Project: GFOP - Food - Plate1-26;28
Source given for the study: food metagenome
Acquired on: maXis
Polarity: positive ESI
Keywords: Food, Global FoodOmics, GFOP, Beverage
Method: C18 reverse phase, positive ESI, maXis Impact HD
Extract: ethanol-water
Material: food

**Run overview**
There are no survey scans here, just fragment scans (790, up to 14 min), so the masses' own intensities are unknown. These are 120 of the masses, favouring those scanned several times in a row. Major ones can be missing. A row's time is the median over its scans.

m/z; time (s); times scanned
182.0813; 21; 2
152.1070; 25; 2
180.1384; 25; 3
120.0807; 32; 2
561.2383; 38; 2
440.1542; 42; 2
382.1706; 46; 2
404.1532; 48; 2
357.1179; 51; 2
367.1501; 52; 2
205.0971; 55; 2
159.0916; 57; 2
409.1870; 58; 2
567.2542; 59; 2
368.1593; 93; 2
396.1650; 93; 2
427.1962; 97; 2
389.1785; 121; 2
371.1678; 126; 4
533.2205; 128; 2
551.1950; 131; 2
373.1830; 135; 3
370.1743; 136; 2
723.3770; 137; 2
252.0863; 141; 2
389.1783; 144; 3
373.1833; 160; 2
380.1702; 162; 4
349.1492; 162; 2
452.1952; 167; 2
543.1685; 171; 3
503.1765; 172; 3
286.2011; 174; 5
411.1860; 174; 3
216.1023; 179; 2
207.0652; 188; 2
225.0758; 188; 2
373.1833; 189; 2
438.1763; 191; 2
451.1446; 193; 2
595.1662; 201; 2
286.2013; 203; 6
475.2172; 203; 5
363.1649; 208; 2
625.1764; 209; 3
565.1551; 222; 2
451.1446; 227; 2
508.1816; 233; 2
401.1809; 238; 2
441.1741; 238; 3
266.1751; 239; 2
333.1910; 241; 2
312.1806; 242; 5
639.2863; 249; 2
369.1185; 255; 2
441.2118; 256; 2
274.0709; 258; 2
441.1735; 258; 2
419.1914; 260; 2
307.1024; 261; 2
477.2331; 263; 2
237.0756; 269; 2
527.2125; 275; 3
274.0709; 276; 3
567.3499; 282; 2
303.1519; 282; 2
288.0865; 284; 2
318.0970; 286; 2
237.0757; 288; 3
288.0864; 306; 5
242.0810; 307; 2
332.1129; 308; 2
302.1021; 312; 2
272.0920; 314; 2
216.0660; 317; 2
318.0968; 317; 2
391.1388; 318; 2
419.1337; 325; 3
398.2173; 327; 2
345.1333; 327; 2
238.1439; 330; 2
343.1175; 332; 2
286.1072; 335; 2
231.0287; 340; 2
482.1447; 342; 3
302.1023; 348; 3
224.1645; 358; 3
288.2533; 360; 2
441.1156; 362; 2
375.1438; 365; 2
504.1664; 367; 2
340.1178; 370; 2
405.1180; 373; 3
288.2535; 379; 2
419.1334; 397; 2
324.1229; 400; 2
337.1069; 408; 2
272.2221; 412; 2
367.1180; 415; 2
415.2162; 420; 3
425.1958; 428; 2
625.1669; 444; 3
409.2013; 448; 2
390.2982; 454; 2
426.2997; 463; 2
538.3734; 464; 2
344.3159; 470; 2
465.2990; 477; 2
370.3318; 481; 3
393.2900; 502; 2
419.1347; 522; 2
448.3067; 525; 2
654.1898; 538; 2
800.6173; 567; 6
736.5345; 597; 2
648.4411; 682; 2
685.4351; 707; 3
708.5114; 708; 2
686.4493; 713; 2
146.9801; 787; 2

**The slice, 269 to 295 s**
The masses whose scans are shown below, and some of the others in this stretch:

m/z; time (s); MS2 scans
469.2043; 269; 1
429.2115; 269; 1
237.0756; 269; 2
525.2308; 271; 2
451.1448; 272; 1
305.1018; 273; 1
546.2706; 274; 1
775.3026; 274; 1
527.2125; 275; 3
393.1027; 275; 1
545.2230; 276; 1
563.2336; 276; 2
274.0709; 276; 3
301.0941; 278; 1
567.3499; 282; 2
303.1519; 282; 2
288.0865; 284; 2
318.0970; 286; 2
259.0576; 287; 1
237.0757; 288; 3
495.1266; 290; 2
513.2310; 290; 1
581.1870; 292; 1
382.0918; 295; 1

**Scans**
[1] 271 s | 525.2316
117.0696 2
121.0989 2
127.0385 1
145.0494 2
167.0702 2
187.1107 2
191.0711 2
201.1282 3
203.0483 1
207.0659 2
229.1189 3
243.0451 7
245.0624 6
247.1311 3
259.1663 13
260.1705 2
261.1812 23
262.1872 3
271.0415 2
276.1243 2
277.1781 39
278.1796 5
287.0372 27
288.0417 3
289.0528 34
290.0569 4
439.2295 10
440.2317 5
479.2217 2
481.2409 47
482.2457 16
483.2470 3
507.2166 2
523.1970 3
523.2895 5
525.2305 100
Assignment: Likely formula C24H38O11 ([M+Na]+, ion C24H38NaO11+).
Assigned peaks: m/z 525.2305 C24H38NaO11+ (precursor); m/z 481.2409 C23H38NaO9+ (CO2 lost); m/z 439.2295 C21H36NaO8+ (C3H2O3 lost); m/z 289.0528 C9H14NaO9+; m/z 287.0372 C9H12NaO9+; m/z 277.1781 C15H26NaO3+; m/z 259.1663 C15H24NaO2+; m/z 247.1311 C13H20NaO3+; m/z 245.0624 C8H14NaO7+; m/z 229.1189 C13H18NaO2+; m/z 207.0659 C11H11O4+; m/z 201.1282 C14H17O+; m/z 191.0711 C11H11O3+; m/z 187.1107 C13H15O+; m/z 117.0696 C9H9+

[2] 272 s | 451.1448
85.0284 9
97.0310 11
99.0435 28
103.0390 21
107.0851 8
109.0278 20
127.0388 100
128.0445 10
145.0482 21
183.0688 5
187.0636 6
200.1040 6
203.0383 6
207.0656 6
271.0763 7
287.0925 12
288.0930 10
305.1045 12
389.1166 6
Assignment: Composition C18H27O13+; not identified further.
Assigned peaks: m/z 207.0656 C11H11O4+; m/z 127.0388 C6H7O3+; m/z 109.0278 C6H5O2+; m/z 107.0851 C8H11+; m/z 103.0390 C4H7O3+; m/z 99.0435 C5H7O2+; m/z 85.0284 C4H5O2+

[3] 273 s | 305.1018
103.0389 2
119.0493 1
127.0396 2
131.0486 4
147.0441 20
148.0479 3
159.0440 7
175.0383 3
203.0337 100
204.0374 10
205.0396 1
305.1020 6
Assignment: Neutral formula C16H16O6 ([M+H]+); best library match Oxypeucedanin, SMILES CC(C)(O)C(O)COc1c2ccoc2cc2oc(=O)ccc12.
Assigned peaks: m/z 305.1020 C16H17O6+ (precursor); m/z 203.0337 C11H7O4+ from *Oc1c2ccoc2cc2oc(=O)ccc12; m/z 175.0383 C10H7O3+; m/z 159.0440 C10H7O2+; m/z 147.0441 C9H7O2+; m/z 131.0486 C9H7O+; m/z 119.0493 C8H7O+

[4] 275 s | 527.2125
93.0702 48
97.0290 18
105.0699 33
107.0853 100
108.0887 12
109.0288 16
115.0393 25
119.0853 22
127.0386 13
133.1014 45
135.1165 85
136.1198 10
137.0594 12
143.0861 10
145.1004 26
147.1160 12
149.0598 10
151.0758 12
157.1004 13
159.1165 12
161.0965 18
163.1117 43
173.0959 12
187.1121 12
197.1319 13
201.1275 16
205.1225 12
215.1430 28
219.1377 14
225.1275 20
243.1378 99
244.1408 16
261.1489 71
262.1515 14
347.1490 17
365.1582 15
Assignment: Best ion formula, uncertain: C25H35O12+.
Assigned peaks: m/z 365.1582 C19H25O7+; m/z 347.1490 C19H23O6+; m/z 261.1489 C16H21O3+; m/z 243.1378 C16H19O2+; m/z 225.1275 C16H17O+; m/z 219.1377 C14H19O2+; m/z 215.1430 C15H19O+; m/z 205.1225 C13H17O2+; m/z 201.1275 C14H17O+; m/z 197.1319 C15H17+; m/z 187.1121 C13H15O+; m/z 173.0959 C12H13O+; m/z 163.1117 C11H15O+; m/z 161.0965 C11H13O+; m/z 159.1165 C12H15+; m/z 157.1004 C12H13+; m/z 151.0758 C9H11O2+; m/z 149.0598 C9H9O2+; m/z 147.1160 C11H15+; m/z 145.1004 C11H13+; m/z 143.0861 C11H11+; m/z 137.0594 C8H9O2+; m/z 135.1165 C10H15+; m/z 133.1014 C10H13+; m/z 127.0386 C6H7O3+; m/z 119.0853 C9H11+; m/z 115.0393 C5H7O3+; m/z 109.0288 C6H5O2+; m/z 107.0853 C8H11+; m/z 105.0699 C8H9+; m/z 97.0290 C5H5O2+; m/z 93.0702 C7H9+

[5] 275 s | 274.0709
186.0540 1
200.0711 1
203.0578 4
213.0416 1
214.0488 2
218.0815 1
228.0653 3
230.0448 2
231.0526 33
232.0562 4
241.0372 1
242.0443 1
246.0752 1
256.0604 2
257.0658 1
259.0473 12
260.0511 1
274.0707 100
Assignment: Likely formula C14H11NO5 ([M+H]+, ion C14H12NO5+).
Assigned peaks: m/z 274.0707 C14H12NO5+ (precursor); m/z 259.0473 C13H9NO5+•; m/z 256.0604 C14H10NO4+ (H2O lost); m/z 231.0526 C12H9NO4+•; m/z 230.0448 C12H8NO4+ (C2H4O lost); m/z 228.0653 C13H10NO3+ (CH2O2 lost); m/z 203.0578 C11H9NO3+•

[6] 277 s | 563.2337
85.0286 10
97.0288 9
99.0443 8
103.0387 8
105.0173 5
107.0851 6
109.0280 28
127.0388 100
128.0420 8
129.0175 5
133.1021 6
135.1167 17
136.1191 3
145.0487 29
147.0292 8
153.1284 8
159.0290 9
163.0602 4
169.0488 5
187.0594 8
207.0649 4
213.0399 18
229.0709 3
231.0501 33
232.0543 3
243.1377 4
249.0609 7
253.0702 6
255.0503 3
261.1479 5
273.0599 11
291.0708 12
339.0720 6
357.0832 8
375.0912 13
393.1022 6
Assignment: Likely formula C25H38O14 ([M+H]+, ion C25H39O14+).
Assigned peaks: m/z 393.1022 C15H21O12+; m/z 375.0912 C15H19O11+; m/z 291.0708 C11H15O9+; m/z 273.0599 C11H13O8+; m/z 261.1479 C16H21O3+; m/z 253.0702 C12H13O6+; m/z 249.0609 C9H13O8+; m/z 231.0501 C9H11O7+; m/z 213.0399 C9H9O6+; m/z 207.0649 C11H11O4+; m/z 187.0594 C8H11O5+; m/z 169.0488 C8H9O4+; m/z 163.0602 C6H11O5+; m/z 159.0290 C6H7O5+; m/z 147.0292 C5H7O5+; m/z 145.0487 C6H9O4+; m/z 135.1167 C10H15+; m/z 129.0175 C5H5O4+; m/z 127.0388 C6H7O3+; m/z 109.0280 C6H5O2+; m/z 107.0851 C8H11+; m/z 105.0173 C3H5O4+; m/z 103.0387 C4H7O3+; m/z 99.0443 C5H7O2+; m/z 97.0288 C5H5O2+; m/z 85.0286 C4H5O2+

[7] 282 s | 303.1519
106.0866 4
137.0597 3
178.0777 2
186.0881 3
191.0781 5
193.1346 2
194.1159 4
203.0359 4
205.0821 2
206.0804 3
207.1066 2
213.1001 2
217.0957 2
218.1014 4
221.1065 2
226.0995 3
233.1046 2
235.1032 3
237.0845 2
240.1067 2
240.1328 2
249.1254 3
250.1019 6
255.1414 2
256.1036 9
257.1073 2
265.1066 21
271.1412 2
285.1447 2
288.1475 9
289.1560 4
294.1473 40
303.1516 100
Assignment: Low-mass fragments fit 106.0866 C4H12NO2+. Formula: undetermined. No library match.

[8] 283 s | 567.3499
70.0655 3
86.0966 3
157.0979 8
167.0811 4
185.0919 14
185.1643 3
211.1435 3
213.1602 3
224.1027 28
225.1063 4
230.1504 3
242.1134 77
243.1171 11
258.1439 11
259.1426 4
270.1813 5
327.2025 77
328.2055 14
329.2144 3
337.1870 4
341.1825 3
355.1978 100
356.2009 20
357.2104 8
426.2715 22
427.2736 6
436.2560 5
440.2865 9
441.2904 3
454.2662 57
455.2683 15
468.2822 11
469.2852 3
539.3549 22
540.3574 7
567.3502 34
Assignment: Likely formula C27H46N6O7 ([M+H]+, ion C27H47N6O7+). Class: Carboxylic acids and derivatives.
Chance of each structure for C27H46N6O7 [M+H]+: Cyclo(glycylleucylvalylleucylprolylseryl), CC(C)CC1N=C(O)C(C(C)C)N=C(O)C(CC(C)C)N=C(O)CN=C(O)C(CO)N=C(O)C2CCCN2C1=O: 0.09; CCC(C)C1NC(=O)CNC(=O)C(CO)NC(=O)C2CCCN2C(=O)C(C(C)CC)NC(=O)C(C(C)C)NC1=O (in silico): 0.06; something else: 0.85
Assigned peaks: m/z 567.3502 C27H47N6O7+ (precursor); m/z 539.3549 C26H47N6O6+ (CO lost); m/z 468.2822 C22H38N5O6+ (C5H9NO lost); m/z 454.2662 C21H36N5O6+; m/z 440.2865 C21H38N5O5+; m/z 436.2560 C21H34N5O5+; m/z 426.2715 C20H36N5O5+; m/z 355.1978 C16H27N4O5+; m/z 337.1870 C16H25N4O4+; m/z 327.2025 C15H27N4O4+; m/z 270.1813 C13H24N3O3+; m/z 258.1439 C11H20N3O4+; m/z 242.1134 C10H16N3O4+; m/z 224.1027 C10H14N3O3+; m/z 185.0919 C8H13N2O3+; m/z 167.0811 C8H11N2O2+; m/z 157.0979 C7H13N2O2+

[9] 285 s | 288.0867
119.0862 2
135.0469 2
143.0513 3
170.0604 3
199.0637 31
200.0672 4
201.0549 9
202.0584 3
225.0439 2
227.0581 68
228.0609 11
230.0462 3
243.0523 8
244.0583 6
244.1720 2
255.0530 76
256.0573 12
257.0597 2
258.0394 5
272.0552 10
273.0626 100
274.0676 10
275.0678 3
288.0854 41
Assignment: Likely formula C15H13NO5 ([M+H]+, ion C15H14NO5+).
Chance of each structure for C15H13NO5 [M+H]+: COc1cc2[nH]c3c(O)cccc3c(=O)c2c(O)c1OC (in silico): 0.09; COc1c(O)c(OC)c2c(c1O)-c1nccc(C)c1C2=O (in silico): 0.03; something else: 0.88
Assigned peaks: m/z 288.0854 C15H14NO5+ (precursor); m/z 273.0626 C14H11NO5+•; m/z 272.0552 C14H10NO5+ (CH4 lost); m/z 258.0394 C13H8NO5+ (C2H6 lost); m/z 255.0530 C14H9NO4+•; m/z 227.0581 C13H9NO3+•; m/z 201.0549 C12H9O3+ (C3H5NO2 lost)

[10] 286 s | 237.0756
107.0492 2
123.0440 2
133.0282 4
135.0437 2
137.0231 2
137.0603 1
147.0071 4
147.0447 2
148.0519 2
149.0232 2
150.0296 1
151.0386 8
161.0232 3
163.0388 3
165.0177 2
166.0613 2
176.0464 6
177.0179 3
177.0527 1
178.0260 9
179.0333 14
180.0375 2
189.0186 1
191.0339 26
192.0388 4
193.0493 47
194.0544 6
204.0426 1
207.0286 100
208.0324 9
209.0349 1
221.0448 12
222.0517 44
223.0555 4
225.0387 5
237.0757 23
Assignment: Likely formula C12H12O5 ([M+H]+, ion C12H13O5+).
Chance of each structure for C12H12O5 [M+H]+: 5,7,8-Trimethoxycoumarin, COc1cc(OC)c2ccc(=O)oc2c1OC: 0.26; 5,6,7-Trimethoxycoumarin, COc1cc2oc(=O)ccc2c(OC)c1OC: 0.14; 5,6,7-trimethoxyisochromen-1-one, COc1cc2c(=O)occc2c(OC)c1OC: 0.03; something else: 0.57
Assigned peaks: m/z 237.0757 C12H13O5+ (precursor); m/z 222.0517 C11H10O5+•; m/z 221.0448 C11H9O5+ (CH4 lost); m/z 207.0286 C10H7O5+ (C2H6 lost); m/z 193.0493 C10H9O4+ (C2H4O lost); m/z 191.0339 C10H7O4+ (C2H6O lost); m/z 179.0333 C9H7O4+ (C3H6O lost); m/z 151.0386 C8H7O3+ (C4H6O2 lost)

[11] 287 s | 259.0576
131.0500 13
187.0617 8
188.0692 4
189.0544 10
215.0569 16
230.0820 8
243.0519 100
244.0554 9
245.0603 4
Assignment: Appears at about the same time as scan 10, and the two masses fit one molecule, C12H12O5, as [M+H]+ there and [M+Na]+ here. So this ion is probably C12H12NaO5+.

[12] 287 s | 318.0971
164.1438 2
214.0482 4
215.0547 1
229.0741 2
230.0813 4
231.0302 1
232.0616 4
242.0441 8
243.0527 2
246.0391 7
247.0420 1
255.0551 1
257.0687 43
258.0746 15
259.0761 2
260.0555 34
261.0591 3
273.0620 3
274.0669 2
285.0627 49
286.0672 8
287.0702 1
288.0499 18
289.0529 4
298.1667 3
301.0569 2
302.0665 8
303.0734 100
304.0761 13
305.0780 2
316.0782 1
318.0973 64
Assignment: Likely formula C16H15NO6 ([M+H]+, ion C16H16NO6+). Class: Quinolines and derivatives.
Assigned peaks: m/z 318.0973 C16H16NO6+ (precursor); m/z 303.0734 C15H13NO6+•; m/z 302.0665 C15H12NO6+ (CH4 lost); m/z 288.0499 C14H10NO6+ (C2H6 lost); m/z 285.0627 C15H11NO5+•; m/z 260.0555 C13H10NO5+ (C3H6O lost); m/z 257.0687 C14H11NO4+•; m/z 246.0391 C12H8NO5+ (C4H8O lost); m/z 242.0441 C13H8NO4+ (C3H8O2 lost); m/z 230.0813 C13H12NO3+ (C3H4O3 lost)

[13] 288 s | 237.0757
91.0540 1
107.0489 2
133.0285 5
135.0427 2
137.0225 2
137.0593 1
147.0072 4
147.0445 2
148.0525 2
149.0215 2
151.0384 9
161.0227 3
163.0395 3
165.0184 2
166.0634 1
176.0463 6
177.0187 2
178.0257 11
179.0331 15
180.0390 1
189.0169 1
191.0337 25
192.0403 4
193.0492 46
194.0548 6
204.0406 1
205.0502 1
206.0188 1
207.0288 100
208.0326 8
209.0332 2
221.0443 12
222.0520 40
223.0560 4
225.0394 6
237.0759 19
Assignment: Likely formula C12H12O5 ([M+H]+, ion C12H13O5+). Class: Coumarins and derivatives.
Chance of each structure for C12H12O5 [M+H]+: 5,7,8-Trimethoxycoumarin, COc1cc(OC)c2ccc(=O)oc2c1OC: 0.26; 5,6,7-Trimethoxycoumarin, COc1cc2oc(=O)ccc2c(OC)c1OC: 0.14; 5,6,7-trimethoxyisochromen-1-one, COc1cc2c(=O)occc2c(OC)c1OC: 0.03; something else: 0.57
Assigned peaks: m/z 237.0759 C12H13O5+ (precursor); m/z 222.0520 C11H10O5+•; m/z 221.0443 C11H9O5+ (CH4 lost); m/z 207.0288 C10H7O5+ (C2H6 lost); m/z 193.0492 C10H9O4+ (C2H4O lost); m/z 191.0337 C10H7O4+ (C2H6O lost); m/z 179.0331 C9H7O4+ (C3H6O lost); m/z 178.0257 C9H6O4+•; m/z 151.0384 C8H7O3+ (C4H6O2 lost); m/z 133.0285 C8H5O2+

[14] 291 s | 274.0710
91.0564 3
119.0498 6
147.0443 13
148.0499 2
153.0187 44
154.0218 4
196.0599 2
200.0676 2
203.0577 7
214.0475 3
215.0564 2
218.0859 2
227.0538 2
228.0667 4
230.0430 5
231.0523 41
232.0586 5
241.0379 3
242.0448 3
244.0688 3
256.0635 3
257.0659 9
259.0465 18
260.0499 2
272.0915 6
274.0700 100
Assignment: Likely formula C14H11NO5 ([M+H]+, ion C14H12NO5+).
Assigned peaks: m/z 274.0700 C14H12NO5+ (precursor); m/z 259.0465 C13H9NO5+•; m/z 242.0448 C13H8NO4+ (CH4O lost); m/z 231.0523 C12H9NO4+•; m/z 203.0577 C11H9NO3+•; m/z 153.0187 C7H5O4+; m/z 147.0443 C9H7O2+; m/z 119.0498 C8H7O+

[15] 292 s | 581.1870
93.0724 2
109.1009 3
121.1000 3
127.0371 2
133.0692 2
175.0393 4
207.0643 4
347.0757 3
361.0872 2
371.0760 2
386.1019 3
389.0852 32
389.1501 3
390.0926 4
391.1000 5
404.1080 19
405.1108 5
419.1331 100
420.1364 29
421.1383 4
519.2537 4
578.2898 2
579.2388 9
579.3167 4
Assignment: Tentatively COc1ccc(-c2oc3c(OC)c(OC)c(OC)c(OC)c3c(=O)c2OC2OC(CO)C(O)C(O)C2O)cc1OC or a related isomer (C27H32O14, [M+H]+). Class: Flavonoids.
Chance of each structure for C27H32O14 [M+H]+: COc1ccc(-c2oc3c(OC)c(OC)c(OC)c(OC)c3c(=O)c2OC2OC(CO)C(O)C(O)C2O)cc1OC: 0.11; something else: 0.89
Assigned peaks: m/z 419.1331 C21H23O9+; m/z 207.0643 C11H11O4+

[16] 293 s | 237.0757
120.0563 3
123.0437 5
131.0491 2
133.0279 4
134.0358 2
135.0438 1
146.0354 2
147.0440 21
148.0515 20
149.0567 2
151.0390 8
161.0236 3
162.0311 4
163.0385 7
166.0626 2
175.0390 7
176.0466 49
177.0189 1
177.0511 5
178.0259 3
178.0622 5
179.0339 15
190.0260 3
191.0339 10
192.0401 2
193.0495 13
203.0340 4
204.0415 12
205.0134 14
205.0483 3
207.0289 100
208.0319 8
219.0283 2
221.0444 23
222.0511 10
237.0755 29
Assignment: Likely formula C12H12O5 ([M+H]+, ion C12H13O5+).
Assigned peaks: m/z 237.0755 C12H13O5+ (precursor); m/z 221.0444 C11H9O5+ (CH4 lost); m/z 207.0289 C10H7O5+ (C2H6 lost); m/z 204.0415 C11H8O4+•; m/z 203.0340 C11H7O4+; m/z 193.0495 C10H9O4+ (C2H4O lost); m/z 191.0339 C10H7O4+ (C2H6O lost); m/z 179.0339 C9H7O4+ (C3H6O lost); m/z 176.0466 C10H8O3+•; m/z 175.0390 C10H7O3+ (C2H6O2 lost); m/z 163.0385 C9H7O3+ (C3H6O2 lost); m/z 151.0390 C8H7O3+ (C4H6O2 lost); m/z 148.0515 C9H8O2+•; m/z 147.0440 C9H7O2+ (C3H6O3 lost); m/z 123.0437 C7H7O2+

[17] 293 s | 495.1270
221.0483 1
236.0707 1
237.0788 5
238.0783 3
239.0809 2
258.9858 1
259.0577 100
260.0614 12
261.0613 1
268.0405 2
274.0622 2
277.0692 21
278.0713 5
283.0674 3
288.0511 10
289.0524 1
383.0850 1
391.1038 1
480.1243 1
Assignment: Elutes with scan 10, and the two masses fit one molecule, C12H12O5, as [M+H]+ there and [2M+Na]+ here. The ion is then C24H24NaO10+.
Assigned peaks: m/z 259.0577 C12H12NaO5+

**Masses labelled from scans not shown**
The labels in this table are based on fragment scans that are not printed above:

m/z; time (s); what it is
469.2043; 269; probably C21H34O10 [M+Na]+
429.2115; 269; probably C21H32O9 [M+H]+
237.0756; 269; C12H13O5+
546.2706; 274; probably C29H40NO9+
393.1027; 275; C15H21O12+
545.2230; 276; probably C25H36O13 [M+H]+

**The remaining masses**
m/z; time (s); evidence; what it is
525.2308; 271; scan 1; probably C24H38O11 [M+Na]+
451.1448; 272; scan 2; C18H27O13+
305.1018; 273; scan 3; putatively Oxypeucedanin, C16H16O6 [M+H]+
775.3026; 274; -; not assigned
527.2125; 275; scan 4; tentatively C25H35O12+
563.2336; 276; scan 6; probably C25H38O14 [M+H]+
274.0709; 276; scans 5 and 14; probably C14H11NO5 [M+H]+
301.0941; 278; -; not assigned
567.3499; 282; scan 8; probably C27H46N6O7 [M+H]+
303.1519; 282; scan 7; not assigned
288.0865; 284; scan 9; probably C15H13NO5 [M+H]+
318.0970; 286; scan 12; probably C16H15NO6 [M+H]+
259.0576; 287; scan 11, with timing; probably [M+Na]+ of the molecule that gives 237.0757 (C12H12O5)
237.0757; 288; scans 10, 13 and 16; probably C12H12O5 [M+H]+
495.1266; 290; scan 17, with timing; probably [2M+Na]+ of the molecule that gives 237.0757 (C12H12O5)
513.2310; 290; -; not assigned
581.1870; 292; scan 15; tentatively COc1ccc(-c2oc3c(OC)c(OC)c(OC)c(OC)c3c(=O)c2OC2OC(CO)C(O)C(O)C2O)cc1OC or an isomer, C27H32O14 [M+H]+
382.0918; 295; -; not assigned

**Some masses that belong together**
- At 288 s, 3 masses probably come from one molecule, C12H12O5: 237.0757 [M+H]+, 259.0576 [M+Na]+ and 495.1266 [2M+Na]+.